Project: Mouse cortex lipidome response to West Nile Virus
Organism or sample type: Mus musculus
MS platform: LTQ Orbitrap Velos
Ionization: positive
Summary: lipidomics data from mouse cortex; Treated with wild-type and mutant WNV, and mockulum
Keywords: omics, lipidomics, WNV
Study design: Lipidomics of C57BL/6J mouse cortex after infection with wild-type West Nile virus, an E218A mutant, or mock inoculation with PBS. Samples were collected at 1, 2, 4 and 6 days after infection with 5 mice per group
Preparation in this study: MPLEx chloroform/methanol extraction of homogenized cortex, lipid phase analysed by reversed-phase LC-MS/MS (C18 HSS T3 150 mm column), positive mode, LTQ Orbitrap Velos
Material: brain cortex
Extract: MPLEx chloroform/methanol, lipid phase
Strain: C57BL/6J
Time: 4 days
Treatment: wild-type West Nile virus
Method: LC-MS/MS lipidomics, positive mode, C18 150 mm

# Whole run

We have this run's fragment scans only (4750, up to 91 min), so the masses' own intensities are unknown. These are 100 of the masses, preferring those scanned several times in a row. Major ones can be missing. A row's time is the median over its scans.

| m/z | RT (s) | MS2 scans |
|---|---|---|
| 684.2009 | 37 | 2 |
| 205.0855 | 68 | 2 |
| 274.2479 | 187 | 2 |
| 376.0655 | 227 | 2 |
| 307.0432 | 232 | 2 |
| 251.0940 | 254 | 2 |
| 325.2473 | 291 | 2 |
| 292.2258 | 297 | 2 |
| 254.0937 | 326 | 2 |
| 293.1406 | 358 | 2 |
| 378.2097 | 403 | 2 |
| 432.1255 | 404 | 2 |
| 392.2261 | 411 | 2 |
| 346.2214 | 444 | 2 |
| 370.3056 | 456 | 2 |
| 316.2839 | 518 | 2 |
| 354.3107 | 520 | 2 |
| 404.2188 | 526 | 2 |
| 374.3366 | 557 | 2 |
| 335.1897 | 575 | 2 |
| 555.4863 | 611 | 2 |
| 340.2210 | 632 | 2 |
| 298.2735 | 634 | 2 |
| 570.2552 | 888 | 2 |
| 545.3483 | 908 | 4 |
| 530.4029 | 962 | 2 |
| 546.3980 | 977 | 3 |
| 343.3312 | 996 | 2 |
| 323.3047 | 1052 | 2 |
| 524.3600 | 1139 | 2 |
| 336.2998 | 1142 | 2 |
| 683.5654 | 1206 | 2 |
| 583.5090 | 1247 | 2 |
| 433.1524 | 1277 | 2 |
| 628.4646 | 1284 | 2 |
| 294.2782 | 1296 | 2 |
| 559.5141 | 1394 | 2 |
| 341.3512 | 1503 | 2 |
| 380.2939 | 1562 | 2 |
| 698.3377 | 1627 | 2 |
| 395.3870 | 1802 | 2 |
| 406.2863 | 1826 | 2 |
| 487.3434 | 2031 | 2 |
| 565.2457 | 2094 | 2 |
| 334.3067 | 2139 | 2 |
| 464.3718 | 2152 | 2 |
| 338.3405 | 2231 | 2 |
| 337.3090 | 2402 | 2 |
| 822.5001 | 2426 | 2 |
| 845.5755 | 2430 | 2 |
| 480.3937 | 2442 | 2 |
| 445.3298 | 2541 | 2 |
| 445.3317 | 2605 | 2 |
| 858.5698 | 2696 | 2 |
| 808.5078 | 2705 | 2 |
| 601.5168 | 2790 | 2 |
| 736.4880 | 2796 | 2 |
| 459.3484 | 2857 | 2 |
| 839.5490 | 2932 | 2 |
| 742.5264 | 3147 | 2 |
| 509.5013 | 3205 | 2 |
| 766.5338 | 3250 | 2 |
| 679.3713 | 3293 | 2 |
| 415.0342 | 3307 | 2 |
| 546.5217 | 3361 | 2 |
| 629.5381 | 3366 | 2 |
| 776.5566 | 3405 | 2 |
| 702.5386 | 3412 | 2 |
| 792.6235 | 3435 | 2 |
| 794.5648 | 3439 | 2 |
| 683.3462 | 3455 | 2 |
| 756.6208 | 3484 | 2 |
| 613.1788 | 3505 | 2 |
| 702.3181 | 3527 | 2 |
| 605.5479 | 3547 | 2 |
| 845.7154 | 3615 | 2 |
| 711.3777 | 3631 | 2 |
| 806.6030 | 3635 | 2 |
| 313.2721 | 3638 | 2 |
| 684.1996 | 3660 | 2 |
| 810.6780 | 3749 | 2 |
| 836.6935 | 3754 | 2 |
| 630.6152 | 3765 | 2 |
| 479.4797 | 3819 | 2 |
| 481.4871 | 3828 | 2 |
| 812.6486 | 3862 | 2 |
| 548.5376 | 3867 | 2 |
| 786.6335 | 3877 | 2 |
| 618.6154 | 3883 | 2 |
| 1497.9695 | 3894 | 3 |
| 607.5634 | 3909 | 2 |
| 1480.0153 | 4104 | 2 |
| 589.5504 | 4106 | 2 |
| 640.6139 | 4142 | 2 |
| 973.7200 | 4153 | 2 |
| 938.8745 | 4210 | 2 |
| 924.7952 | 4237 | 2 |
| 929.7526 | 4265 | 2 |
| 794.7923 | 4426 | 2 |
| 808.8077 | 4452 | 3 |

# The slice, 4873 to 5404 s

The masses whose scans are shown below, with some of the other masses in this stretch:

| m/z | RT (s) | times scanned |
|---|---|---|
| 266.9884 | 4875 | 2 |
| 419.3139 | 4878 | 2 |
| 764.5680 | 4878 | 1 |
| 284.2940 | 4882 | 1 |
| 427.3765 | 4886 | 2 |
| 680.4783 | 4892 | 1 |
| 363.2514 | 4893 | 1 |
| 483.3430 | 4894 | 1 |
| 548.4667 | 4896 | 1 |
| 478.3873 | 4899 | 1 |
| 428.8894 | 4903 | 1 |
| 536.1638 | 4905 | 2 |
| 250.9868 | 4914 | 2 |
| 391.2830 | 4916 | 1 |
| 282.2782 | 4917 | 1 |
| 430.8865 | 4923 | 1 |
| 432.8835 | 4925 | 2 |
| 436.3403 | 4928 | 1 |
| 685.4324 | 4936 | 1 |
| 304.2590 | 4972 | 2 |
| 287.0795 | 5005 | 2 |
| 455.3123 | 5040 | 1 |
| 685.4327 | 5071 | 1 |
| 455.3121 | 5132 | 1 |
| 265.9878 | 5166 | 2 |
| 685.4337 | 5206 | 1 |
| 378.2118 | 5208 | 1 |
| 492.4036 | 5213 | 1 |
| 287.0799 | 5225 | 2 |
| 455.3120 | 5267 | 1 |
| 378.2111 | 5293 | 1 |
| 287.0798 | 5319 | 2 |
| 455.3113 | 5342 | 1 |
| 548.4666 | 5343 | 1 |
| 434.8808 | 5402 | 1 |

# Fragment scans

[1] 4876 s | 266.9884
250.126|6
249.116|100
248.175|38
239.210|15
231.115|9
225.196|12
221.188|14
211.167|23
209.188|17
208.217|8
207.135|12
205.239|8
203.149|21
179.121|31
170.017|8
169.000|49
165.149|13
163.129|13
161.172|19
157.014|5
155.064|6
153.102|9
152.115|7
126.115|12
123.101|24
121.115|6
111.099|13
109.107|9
Likely inorganic or metal-containing ion. A better scan would help confirm this. Confidence 0.78.

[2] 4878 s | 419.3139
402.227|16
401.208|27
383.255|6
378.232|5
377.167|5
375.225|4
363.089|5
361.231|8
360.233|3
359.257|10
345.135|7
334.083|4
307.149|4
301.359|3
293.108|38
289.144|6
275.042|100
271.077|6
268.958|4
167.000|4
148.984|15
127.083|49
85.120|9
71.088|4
Ion formula probably C26H43O4+. Much of the strong signal is not assigned to this ion.

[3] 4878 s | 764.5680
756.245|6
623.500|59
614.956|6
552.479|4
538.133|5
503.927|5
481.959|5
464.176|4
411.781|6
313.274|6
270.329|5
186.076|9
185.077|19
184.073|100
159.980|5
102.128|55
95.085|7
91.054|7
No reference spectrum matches. No formula scored well. By mass alone: 102.128 C6H16N+, 95.085 C7H11+, 91.054 C7H7+.

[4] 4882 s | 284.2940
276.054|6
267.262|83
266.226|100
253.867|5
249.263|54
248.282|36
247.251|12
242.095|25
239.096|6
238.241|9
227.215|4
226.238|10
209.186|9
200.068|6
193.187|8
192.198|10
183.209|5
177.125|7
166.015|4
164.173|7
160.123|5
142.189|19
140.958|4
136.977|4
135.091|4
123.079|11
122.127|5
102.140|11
Ion formula probably C18H38NO+.

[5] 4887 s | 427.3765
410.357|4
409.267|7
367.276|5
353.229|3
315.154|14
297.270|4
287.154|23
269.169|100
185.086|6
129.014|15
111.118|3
The ion is C26H51O4+. A better scan would help confirm this. Much of the strong signal is not assigned to this ion.

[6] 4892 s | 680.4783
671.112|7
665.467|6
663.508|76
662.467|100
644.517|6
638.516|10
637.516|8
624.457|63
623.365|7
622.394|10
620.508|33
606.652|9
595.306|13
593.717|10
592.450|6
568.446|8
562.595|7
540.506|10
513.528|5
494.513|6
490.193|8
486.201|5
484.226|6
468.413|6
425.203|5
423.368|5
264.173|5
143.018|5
Ion formula probably C42H67NO4P+. This ion alone may not settle the call.

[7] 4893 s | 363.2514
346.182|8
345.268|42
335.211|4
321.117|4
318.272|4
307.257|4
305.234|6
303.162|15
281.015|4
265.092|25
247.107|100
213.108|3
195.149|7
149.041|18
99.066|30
The ion is C22H35O4+. A better scan would help confirm this. Much of the strong signal is not assigned to this ion.

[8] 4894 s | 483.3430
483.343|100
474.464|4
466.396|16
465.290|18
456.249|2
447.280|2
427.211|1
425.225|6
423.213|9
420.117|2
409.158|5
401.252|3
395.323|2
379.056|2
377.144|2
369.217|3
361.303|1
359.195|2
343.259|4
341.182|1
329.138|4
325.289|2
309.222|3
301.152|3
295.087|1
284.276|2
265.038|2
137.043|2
Ion formula probably C29H48NaO4+. This ion alone may not settle the call.

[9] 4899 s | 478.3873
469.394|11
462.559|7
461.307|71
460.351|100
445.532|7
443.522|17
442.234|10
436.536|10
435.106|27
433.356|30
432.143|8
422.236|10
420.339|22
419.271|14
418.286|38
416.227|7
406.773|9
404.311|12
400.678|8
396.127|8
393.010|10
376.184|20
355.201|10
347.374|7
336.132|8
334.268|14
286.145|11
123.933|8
Ion formula probably C29H52NO4+.

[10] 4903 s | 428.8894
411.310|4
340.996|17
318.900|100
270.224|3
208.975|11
The ion is C9H16Cl6O4P+. A better scan would help confirm this.

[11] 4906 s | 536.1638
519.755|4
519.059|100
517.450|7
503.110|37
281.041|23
Likely siloxane background ion. A better scan would help confirm this. Confidence 0.93.

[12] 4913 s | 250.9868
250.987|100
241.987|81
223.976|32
Likely inorganic or metal-containing ion. Confidence 0.80.

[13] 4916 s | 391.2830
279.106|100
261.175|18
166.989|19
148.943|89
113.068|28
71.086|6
Ion formula probably C24H39O4+. A better scan would help confirm this. Much of the strong signal is not assigned to this ion.

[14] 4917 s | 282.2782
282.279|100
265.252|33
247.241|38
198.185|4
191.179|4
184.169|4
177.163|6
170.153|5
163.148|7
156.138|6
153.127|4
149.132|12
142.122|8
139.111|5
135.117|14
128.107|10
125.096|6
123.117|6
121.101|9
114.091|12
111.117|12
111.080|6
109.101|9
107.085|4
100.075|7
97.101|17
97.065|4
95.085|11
A weak lead: FA 18:1 amide, C18H35NO, [M+H]+. Confidence 0.53.
Peak assignments:
  95.085 C7H11+ (loss of C11H25NO)
  97.065 C6H9O+ (loss of C12H27N)
  97.101 C7H13+ (loss of C11H23NO)
  100.075 C5H10NO+ (loss of C13H26)
  107.085 C8H11+
  109.101 C8H13+ (loss of C10H23NO)
  111.080 C7H11O+ (loss of C11H25N)
  111.117 C8H15+ (loss of C10H21NO)
  114.091 C6H12NO+ (loss of C12H24)
  121.101 C9H13+
  123.117 C9H15+ (loss of C9H21NO)
  125.096 C8H13O+ (loss of C10H23N)
  128.107 C7H14NO+ (loss of C11H22)
  135.117 C10H15+
  139.111 C9H15O+ (loss of C9H21N)
  142.122 C8H16NO+ (loss of C10H20)
  149.132 C11H17+
  153.127 C10H17O+ (loss of C8H19N)
  156.138 C9H18NO+ (loss of C9H18)
  170.153 C10H20NO+ (loss of C8H16)
  184.169 C11H22NO+ (loss of C7H14)
  198.185 C12H24NO+ (loss of C6H12)
  247.241 C18H31+ (loss of H2O + NH3)
  265.252 C18H33O+ (loss of NH3)
  282.279 precursor

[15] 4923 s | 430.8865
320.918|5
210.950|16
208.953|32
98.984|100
Likely inorganic or metal-containing ion. Confidence 0.80.

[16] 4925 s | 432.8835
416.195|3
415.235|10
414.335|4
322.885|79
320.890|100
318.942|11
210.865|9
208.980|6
Likely inorganic or metal-containing ion. A better scan would help confirm this. Confidence 0.78.

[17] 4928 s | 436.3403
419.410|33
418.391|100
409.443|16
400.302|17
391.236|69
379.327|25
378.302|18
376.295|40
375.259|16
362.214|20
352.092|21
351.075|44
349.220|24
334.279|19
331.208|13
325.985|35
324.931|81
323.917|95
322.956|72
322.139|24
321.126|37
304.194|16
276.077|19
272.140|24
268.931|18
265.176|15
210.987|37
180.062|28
Ion formula probably C26H46NO4+. Much of the strong signal is not assigned to this ion.

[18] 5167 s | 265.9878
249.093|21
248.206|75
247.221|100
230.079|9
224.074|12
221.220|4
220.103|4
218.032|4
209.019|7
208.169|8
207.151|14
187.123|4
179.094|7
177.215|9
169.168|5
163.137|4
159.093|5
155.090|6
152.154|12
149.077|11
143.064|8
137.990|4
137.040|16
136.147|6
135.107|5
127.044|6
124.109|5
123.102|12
Likely inorganic or metal-containing ion. A better scan would help confirm this. Confidence 0.78.

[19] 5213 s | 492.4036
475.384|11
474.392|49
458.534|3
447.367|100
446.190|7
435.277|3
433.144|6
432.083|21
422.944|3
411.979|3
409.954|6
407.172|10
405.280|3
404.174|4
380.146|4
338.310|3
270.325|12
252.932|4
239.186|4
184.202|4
Ion formula probably C30H54NO4+.

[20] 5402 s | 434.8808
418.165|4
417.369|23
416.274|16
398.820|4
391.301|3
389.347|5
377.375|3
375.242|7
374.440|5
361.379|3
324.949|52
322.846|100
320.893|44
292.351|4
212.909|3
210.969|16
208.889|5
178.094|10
Likely inorganic or metal-containing ion. A better scan would help confirm this. Confidence 0.78.

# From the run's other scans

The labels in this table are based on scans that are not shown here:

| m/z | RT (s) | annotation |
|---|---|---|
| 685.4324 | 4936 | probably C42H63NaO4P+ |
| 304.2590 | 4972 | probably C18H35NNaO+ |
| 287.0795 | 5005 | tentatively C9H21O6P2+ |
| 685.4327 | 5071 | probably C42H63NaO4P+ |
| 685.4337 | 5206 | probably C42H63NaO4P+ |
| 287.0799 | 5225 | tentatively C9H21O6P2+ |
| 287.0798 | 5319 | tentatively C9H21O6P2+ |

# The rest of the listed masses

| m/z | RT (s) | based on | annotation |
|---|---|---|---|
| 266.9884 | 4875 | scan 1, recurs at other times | probably an inorganic or metal-containing ion (perhaps background, or a peak's tail) |
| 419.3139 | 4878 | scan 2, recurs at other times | tentatively C26H43O4+ (the spectrum may be mixed) (perhaps background, or a peak's tail) |
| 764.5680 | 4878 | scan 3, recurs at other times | no label (perhaps background, or a peak's tail) |
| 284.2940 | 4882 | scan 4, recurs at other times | tentatively C18H38NO+ (perhaps background, or a peak's tail) |
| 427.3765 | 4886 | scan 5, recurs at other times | probably C26H51O4+ (the spectrum may be mixed) (perhaps background, or a peak's tail) |
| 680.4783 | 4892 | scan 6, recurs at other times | tentatively C42H67NO4P+ (perhaps background, or a peak's tail) |
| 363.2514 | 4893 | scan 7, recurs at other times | probably C22H35O4+ (the spectrum may be mixed) (perhaps background, or a peak's tail) |
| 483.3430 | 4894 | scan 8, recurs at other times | tentatively C29H48NaO4+ (perhaps background, or a peak's tail) |
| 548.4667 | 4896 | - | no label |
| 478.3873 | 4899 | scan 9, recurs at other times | tentatively C29H52NO4+ (perhaps background, or a peak's tail) |
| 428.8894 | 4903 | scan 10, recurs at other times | probably C9H16Cl6O4P+ (perhaps background, or a peak's tail) |
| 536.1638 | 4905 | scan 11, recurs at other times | probably a siloxane background ion (perhaps background, or a peak's tail) |
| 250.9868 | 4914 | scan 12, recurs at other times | probably an inorganic or metal-containing ion (perhaps background, or a peak's tail) |
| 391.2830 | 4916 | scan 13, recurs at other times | tentatively C24H39O4+ (the spectrum may be mixed) (perhaps background, or a peak's tail) |
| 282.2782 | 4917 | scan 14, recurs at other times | tentatively FA 18:1 amide, C18H35NO [M+H]+, usually a lab contaminant (perhaps background, or a peak's tail) |
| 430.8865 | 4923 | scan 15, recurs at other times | probably an inorganic or metal-containing ion (perhaps background, or a peak's tail) |
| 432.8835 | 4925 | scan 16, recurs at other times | probably an inorganic or metal-containing ion (perhaps background, or a peak's tail) |
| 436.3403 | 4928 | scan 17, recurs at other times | tentatively C26H46NO4+ (the spectrum may be mixed) (perhaps background, or a peak's tail) |
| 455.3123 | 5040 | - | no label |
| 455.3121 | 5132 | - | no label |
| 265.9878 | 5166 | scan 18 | probably an inorganic or metal-containing ion |
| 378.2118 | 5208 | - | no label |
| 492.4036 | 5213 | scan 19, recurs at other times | tentatively C30H54NO4+ (perhaps background, or a peak's tail) |
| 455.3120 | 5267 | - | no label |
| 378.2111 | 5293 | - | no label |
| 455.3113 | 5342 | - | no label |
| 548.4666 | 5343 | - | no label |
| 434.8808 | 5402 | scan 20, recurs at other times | probably an inorganic or metal-containing ion (perhaps background, or a peak's tail) |